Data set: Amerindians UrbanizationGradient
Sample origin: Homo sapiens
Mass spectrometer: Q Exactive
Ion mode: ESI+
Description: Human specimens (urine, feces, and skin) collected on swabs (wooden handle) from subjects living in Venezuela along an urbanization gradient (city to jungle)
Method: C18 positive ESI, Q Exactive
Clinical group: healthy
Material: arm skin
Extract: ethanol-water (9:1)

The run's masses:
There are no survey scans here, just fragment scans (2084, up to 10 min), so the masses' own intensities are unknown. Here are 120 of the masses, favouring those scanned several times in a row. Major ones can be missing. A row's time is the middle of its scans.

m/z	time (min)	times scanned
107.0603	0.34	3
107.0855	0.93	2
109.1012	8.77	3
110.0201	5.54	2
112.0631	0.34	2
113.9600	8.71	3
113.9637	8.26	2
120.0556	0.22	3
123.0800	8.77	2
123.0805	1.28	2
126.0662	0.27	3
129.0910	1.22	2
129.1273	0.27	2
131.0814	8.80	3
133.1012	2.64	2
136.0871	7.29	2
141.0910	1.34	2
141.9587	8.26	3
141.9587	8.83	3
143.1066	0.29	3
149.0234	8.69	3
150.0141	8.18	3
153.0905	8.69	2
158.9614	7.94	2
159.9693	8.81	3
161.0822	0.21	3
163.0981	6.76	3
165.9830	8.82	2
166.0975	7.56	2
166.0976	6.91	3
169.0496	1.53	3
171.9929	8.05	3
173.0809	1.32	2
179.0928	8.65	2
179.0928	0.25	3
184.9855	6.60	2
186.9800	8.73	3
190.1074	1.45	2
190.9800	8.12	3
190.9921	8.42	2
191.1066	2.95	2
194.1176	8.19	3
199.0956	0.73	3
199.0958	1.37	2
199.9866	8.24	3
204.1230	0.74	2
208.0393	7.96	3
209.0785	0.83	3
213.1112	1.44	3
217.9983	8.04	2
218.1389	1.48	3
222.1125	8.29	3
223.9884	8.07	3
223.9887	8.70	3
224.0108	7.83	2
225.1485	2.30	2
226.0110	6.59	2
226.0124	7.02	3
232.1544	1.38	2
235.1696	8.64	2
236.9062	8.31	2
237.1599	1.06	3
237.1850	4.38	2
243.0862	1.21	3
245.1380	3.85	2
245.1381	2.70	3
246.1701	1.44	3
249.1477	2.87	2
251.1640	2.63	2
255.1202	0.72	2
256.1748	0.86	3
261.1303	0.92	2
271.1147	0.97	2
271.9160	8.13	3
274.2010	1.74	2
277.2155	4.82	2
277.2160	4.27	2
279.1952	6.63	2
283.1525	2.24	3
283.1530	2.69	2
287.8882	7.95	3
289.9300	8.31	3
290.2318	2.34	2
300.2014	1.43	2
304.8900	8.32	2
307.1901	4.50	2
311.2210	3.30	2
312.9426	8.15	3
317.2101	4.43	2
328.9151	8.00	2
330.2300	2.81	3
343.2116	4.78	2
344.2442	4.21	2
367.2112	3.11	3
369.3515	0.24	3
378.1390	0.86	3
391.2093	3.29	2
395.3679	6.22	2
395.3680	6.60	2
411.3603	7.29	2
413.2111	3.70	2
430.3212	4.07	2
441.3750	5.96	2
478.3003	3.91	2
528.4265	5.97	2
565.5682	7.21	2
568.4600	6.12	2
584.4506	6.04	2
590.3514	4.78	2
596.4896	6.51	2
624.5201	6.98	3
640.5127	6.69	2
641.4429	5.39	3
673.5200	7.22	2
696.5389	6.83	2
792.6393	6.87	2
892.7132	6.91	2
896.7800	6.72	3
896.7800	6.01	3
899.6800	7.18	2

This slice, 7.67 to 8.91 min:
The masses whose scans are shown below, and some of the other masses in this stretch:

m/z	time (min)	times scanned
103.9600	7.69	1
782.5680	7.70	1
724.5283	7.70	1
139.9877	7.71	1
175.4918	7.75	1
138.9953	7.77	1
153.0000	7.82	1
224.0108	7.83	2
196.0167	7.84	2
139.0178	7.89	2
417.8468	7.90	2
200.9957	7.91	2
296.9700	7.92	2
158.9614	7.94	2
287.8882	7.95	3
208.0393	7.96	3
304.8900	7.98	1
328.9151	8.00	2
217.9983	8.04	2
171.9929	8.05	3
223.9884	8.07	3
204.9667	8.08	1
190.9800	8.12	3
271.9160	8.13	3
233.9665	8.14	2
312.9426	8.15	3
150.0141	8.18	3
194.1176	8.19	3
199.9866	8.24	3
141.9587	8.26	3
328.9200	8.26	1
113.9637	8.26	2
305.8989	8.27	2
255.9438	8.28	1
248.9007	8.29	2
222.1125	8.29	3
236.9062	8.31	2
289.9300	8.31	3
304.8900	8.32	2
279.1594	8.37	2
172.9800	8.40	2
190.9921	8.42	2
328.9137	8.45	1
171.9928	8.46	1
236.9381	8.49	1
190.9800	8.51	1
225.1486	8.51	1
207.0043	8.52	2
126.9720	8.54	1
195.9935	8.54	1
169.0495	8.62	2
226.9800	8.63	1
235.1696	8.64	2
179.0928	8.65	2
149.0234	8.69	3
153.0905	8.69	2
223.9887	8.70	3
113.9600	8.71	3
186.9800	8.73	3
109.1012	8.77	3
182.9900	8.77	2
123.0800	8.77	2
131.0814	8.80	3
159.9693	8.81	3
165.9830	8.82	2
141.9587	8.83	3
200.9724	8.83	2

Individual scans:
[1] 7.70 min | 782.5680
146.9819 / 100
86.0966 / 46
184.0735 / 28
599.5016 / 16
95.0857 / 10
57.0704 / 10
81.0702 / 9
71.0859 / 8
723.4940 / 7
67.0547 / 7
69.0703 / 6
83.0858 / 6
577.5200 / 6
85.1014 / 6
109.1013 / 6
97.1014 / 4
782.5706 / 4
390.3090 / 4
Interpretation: [M+Na]+ of PC 34:1, C42H82NO8P.
Assigned peaks:
  57.0704 C4H9+
  67.0547 C5H7+
  69.0703 C5H9+
  71.0859 C5H11+
  81.0702 C6H9+
  83.0858 C6H11+
  85.1014 C6H13+
  86.0966 C5H12N+
  95.0857 C7H11+
  97.1014 C7H13+
  109.1013 C8H13+
  146.9819 C2H5NaO4P+
  723.4940 C39H73NaO8P+
  782.5706 C42H82NNaO8P+ (precursor)

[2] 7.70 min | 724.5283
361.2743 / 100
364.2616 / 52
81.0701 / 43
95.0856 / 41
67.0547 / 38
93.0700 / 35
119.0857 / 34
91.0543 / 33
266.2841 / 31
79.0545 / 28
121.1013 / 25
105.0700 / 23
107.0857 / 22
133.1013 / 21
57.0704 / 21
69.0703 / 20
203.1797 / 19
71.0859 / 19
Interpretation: Composition C41H75NO7P+; not identified further. Likely class: Glycerophospholipids.
Assigned peaks:
  57.0704 C4H9+
  67.0547 C5H7+
  69.0703 C5H9+
  71.0859 C5H11+
  79.0545 C6H7+
  81.0701 C6H9+
  91.0543 C7H7+
  93.0700 C7H9+
  95.0856 C7H11+
  105.0700 C8H9+
  107.0857 C8H11+
  119.0857 C9H11+
  203.1797 C15H23+
  266.2841 C18H36N+
  361.2743 C23H37O3+
  364.2616 C18H39NO4P+

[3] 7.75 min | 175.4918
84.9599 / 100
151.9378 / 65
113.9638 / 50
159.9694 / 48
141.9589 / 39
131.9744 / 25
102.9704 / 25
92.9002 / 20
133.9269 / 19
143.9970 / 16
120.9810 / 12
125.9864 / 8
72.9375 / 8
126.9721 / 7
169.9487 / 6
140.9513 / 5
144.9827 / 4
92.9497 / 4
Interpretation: Reads as inorganic or metal-containing ion.

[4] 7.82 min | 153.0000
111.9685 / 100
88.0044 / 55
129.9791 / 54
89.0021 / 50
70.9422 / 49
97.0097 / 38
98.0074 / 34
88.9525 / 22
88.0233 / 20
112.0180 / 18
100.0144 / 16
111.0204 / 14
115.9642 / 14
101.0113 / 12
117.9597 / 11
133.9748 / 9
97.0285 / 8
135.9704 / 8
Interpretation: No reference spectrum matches. Formula: undetermined.

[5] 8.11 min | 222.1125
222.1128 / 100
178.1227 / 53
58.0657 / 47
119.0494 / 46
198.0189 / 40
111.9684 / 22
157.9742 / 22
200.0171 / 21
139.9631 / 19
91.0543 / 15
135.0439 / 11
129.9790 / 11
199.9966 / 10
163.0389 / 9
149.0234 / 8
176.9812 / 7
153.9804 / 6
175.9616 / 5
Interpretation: Composition C12H16NO3+; not identified further.
Possible structures for C12H16NO3 [M]+ (probability):
  C[N+](C)(C)CC(=O)c1ccc(C(=O)O)cc1 (in silico): 0.10
  C[N+](C)(C)C(C(=O)O)C(=O)c1ccccc1 (in silico): 0.10
  something else: 0.80
Assigned peaks:
  58.0657 C3H8N+
  91.0543 C7H7+
  119.0494 C8H7O+
  135.0439 C8H7O2+
  149.0234 C8H5O3+
  163.0389 C9H7O3+
  178.1227 C11H16NO+
  222.1128 C12H16NO3+ (precursor)

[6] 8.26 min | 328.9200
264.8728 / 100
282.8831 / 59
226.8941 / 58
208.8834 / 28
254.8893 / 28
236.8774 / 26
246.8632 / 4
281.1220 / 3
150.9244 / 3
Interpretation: Reads as inorganic or metal-containing ion.

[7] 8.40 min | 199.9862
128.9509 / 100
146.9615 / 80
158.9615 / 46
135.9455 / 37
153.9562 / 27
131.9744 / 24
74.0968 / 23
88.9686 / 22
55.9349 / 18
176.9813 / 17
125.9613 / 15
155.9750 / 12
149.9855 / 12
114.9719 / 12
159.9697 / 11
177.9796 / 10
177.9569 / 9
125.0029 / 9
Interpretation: Reads as inorganic or metal-containing ion.

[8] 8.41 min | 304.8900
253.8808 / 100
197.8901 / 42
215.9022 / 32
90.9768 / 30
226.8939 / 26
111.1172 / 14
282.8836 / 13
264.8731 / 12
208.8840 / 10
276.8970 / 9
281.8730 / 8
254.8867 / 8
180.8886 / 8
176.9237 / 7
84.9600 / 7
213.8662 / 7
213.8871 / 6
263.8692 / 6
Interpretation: Reads as inorganic or metal-containing ion.

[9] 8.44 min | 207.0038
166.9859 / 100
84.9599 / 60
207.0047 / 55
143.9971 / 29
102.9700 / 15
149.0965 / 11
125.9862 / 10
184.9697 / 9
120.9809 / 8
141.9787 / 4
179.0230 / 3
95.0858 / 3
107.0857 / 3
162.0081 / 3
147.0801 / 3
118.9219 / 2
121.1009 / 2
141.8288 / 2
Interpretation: Reads as inorganic or metal-containing ion.

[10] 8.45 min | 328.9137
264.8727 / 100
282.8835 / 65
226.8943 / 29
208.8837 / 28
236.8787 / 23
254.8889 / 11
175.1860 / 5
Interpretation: Reads as inorganic or metal-containing ion.

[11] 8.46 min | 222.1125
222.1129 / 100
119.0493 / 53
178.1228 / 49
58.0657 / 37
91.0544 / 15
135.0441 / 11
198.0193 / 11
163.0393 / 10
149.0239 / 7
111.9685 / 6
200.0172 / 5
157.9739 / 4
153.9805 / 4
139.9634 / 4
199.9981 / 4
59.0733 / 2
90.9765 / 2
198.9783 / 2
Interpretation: Composition C12H16NO3+; not identified further.
Possible structures for C12H16NO3 [M]+ (probability):
  C[N+](C)(C)CC(=O)c1ccc(C(=O)O)cc1 (in silico): 0.10
  C[N+](C)(C)C(C(=O)O)C(=O)c1ccccc1 (in silico): 0.10
  something else: 0.80
Assigned peaks:
  58.0657 C3H8N+
  91.0544 C7H7+
  119.0493 C8H7O+
  135.0441 C8H7O2+
  149.0239 C8H5O3+
  163.0393 C9H7O3+
  178.1228 C11H16NO+
  222.1129 C12H16NO3+ (precursor)

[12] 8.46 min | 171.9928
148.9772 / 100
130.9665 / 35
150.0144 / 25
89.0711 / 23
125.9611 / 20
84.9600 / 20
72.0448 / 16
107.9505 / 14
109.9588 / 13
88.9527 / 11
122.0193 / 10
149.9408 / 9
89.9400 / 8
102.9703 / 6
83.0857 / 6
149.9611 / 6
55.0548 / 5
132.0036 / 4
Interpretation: Reads as inorganic or metal-containing ion.

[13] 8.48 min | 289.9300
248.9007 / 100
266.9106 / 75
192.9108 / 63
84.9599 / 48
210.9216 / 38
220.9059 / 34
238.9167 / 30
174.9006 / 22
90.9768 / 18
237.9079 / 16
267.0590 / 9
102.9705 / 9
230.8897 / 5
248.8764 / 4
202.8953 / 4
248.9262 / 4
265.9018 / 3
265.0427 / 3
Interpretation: Reads as inorganic or metal-containing ion.

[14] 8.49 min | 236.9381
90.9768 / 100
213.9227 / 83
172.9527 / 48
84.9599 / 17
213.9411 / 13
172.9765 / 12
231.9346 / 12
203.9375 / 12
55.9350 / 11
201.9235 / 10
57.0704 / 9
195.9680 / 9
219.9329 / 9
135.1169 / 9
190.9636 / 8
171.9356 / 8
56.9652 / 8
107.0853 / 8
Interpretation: Reads as inorganic or metal-containing ion. A better scan would help confirm this.

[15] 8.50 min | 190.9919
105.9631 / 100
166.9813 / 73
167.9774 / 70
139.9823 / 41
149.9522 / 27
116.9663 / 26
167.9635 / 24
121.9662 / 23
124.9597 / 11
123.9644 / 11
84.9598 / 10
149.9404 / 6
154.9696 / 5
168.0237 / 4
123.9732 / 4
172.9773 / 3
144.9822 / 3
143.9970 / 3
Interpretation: Reads as inorganic or metal-containing ion.

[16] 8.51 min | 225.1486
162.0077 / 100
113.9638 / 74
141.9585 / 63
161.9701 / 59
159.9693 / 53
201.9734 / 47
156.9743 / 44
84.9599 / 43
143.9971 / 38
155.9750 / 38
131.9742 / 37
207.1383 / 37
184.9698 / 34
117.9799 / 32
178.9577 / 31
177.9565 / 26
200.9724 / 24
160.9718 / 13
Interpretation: Composition C13H21O3+; not identified further. A better scan would help confirm this. Much of the strong signal is not assigned to this ion.

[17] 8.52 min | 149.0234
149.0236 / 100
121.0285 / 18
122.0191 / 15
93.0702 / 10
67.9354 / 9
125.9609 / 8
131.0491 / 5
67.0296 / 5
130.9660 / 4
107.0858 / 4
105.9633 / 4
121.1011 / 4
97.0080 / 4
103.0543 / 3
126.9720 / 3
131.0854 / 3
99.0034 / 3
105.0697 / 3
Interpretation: Best ion formula, uncertain: C8H5O3+.

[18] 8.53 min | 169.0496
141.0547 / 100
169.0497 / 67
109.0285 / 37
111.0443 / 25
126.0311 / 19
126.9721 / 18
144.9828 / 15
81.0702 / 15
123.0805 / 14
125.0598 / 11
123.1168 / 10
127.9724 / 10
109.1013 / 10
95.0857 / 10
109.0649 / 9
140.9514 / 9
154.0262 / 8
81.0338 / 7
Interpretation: Likely formula C8H8O4 ([M+H]+, ion C8H9O4+).
Possible structures for C8H8O4 [M+H]+ (probability):
  (4-methoxy-6-oxocyclohexa-1,3-dien-1-yl) formate, COC1=CC=C(OC=O)C(=O)C1: 0.05
  2,6-Dimethoxyquinone, COC1=CC(=O)C=C(OC)C1=O: 0.03
  (4-hydroxy-3-methoxyphenyl) formate, COc1cc(OC=O)ccc1O: 0.03
  something else: 0.89
Assigned peaks:
  81.0338 C5H5O+
  81.0702 C6H9+
  109.0285 C6H5O2+
  111.0443 C6H7O2+
  125.0598 C7H9O2+
  126.0311 C6H6O3+•
  141.0547 C7H9O3+
  169.0497 C8H9O4+ (precursor)

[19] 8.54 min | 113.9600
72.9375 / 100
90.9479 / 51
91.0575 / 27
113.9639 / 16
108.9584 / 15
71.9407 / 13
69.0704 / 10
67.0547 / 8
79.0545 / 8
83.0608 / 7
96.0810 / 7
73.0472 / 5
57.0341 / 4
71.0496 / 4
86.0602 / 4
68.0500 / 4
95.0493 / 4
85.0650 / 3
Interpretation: Reads as inorganic or metal-containing ion. A better scan would help confirm this.

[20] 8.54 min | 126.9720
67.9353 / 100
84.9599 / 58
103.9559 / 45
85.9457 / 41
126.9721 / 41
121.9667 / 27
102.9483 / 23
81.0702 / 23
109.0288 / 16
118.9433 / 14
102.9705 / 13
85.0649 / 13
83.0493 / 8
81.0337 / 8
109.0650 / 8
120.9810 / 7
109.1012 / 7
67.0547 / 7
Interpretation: Likely chromium adduct ion: CrC2H5NO2+.

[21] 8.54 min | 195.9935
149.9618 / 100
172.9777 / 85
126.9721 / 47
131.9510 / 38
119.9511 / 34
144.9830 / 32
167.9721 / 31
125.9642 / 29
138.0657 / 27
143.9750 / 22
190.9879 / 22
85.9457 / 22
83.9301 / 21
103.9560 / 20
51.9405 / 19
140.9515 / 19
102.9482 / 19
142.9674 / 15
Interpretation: Reads as inorganic or metal-containing ion.

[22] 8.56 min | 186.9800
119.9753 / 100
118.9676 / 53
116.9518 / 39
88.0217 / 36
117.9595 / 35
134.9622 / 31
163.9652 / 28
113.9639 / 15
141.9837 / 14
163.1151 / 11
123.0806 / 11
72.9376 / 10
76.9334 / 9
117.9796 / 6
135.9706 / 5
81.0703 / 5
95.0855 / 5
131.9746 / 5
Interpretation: Reads as inorganic or metal-containing ion.

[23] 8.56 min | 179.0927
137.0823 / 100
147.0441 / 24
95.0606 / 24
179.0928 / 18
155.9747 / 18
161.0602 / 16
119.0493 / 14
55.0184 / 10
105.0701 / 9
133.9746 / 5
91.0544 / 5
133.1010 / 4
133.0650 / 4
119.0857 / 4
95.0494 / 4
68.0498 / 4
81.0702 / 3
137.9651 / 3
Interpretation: Likely formula C8H10N4O ([M+H]+, ion C8H11N4O+). A better scan would help confirm this.
Assigned peaks:
  55.0184 C3H3O+
  95.0606 C5H7N2+
  137.0823 C6H9N4+
  179.0928 C8H11N4O+ (precursor)

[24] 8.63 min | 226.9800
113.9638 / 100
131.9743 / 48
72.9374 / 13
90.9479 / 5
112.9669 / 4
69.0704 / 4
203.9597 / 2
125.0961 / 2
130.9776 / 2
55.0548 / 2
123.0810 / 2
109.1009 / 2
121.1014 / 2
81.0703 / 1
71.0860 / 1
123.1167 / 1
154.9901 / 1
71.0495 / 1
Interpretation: Likely iron adduct ion: FeC8H10NOCl+.

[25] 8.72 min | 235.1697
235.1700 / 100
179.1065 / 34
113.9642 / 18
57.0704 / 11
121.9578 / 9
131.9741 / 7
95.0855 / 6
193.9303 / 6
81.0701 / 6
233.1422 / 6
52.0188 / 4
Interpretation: Tentatively 3,5-Ditert-butyl-4-hydroxybenzaldehyde, CC(C)(C)c1cc(C=O)cc(C(C)(C)C)c1O (C15H22O2, [M+H]+).
Possible structures for C15H22O2 [M+H]+ (probability):
  3,5-Ditert-butyl-4-hydroxybenzaldehyde, CC(C)(C)c1cc(C=O)cc(C(C)(C)C)c1O: 0.61
  4,4-dimethyl-1-phenylmethoxyhex-5-en-1-ol, C=CC(C)(C)CCC(O)OCc1ccccc1: 0.04
  something else: 0.35
Assigned peaks:
  57.0704 C4H9+
  81.0701 C6H9+
  95.0855 C7H11+
  179.1065 C11H15O2+
  235.1700 C15H23O2+ (precursor)

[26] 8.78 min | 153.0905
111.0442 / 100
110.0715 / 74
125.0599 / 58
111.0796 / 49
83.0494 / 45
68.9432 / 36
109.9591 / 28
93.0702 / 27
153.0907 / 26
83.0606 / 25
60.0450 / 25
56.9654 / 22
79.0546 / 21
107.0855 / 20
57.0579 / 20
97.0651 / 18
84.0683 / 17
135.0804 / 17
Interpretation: Best ion formula, uncertain: C9H13O2+.
Assigned peaks:
  79.0546 C6H7+
  83.0494 C5H7O+
  93.0702 C7H9+
  97.0651 C6H9O+
  107.0855 C8H11+
  111.0442 C6H7O2+
  111.0796 C7H11O+
  125.0599 C7H9O2+
  153.0907 C9H13O2+ (precursor)

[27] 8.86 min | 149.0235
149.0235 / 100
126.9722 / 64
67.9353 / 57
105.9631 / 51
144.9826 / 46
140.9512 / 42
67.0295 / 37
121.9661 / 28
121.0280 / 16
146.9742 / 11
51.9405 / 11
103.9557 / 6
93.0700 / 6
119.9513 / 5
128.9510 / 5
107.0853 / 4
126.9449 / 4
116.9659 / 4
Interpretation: Best ion formula, uncertain: C8H5O3+. A better scan would help confirm this. Much of the strong signal is not assigned to this ion.

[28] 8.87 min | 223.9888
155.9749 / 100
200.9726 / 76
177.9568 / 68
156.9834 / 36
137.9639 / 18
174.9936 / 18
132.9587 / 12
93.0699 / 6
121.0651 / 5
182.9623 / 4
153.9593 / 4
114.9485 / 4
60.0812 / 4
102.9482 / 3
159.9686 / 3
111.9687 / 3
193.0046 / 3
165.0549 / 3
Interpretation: Reads as inorganic or metal-containing ion.

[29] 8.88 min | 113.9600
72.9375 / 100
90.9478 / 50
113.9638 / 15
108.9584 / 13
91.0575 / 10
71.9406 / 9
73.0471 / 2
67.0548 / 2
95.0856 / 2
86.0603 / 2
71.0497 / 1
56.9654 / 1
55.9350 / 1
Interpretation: Reads as inorganic or metal-containing ion. A better scan would help confirm this.

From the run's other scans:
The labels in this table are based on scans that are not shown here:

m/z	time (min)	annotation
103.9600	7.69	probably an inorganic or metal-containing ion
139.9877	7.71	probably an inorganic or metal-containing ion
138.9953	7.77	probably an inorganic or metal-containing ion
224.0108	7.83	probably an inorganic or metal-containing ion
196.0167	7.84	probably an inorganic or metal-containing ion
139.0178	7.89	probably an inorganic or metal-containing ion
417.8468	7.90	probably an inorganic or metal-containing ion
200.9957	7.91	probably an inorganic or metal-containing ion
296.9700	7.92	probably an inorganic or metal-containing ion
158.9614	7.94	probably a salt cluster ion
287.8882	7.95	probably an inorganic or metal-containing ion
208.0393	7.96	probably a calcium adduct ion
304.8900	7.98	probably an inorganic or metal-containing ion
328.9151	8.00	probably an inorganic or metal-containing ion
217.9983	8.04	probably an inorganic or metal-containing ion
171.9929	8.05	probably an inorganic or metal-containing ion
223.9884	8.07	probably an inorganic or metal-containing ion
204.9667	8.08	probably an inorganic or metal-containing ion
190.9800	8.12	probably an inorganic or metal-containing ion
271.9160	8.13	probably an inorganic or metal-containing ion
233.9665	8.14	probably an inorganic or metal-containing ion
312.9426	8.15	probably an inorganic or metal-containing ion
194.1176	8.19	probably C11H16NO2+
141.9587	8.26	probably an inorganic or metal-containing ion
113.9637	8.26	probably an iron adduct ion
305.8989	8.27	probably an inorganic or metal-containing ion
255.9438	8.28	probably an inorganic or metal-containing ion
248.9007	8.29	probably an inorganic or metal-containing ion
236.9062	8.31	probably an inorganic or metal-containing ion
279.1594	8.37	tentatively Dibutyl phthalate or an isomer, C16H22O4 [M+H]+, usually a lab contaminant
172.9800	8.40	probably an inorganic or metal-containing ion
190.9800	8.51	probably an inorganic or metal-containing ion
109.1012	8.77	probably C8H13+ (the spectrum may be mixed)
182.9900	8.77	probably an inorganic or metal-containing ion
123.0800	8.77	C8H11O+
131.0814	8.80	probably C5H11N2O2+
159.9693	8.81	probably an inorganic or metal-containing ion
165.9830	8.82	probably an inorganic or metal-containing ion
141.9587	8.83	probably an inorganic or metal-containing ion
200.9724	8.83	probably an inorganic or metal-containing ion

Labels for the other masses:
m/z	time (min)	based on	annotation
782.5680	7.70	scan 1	PC 34:1, C42H82NO8P [M+Na]+
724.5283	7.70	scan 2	C41H75NO7P+
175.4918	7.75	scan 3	probably an inorganic or metal-containing ion
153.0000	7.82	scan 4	unknown
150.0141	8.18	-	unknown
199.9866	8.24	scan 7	probably an inorganic or metal-containing ion
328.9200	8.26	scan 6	probably an inorganic or metal-containing ion
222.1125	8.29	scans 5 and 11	C12H16NO3+
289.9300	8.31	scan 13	probably an inorganic or metal-containing ion
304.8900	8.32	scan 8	probably an inorganic or metal-containing ion
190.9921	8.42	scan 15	probably an inorganic or metal-containing ion
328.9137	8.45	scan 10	probably an inorganic or metal-containing ion
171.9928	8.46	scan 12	probably an inorganic or metal-containing ion
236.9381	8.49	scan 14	probably an inorganic or metal-containing ion
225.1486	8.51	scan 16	probably C13H21O3+ (the spectrum may be mixed)
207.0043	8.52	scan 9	probably an inorganic or metal-containing ion
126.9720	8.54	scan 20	probably a chromium adduct ion
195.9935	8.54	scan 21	probably an inorganic or metal-containing ion
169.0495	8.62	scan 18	probably C8H8O4 [M+H]+
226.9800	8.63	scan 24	probably an iron adduct ion
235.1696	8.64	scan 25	tentatively 3,5-Ditert-butyl-4-hydroxybenzaldehyde, C15H22O2 [M+H]+, usually a lab contaminant
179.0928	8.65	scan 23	probably C8H10N4O [M+H]+
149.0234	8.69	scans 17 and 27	tentatively C8H5O3+
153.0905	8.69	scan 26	tentatively C9H13O2+
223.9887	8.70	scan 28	probably an inorganic or metal-containing ion
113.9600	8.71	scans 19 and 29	probably an inorganic or metal-containing ion
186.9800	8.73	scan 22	probably an inorganic or metal-containing ion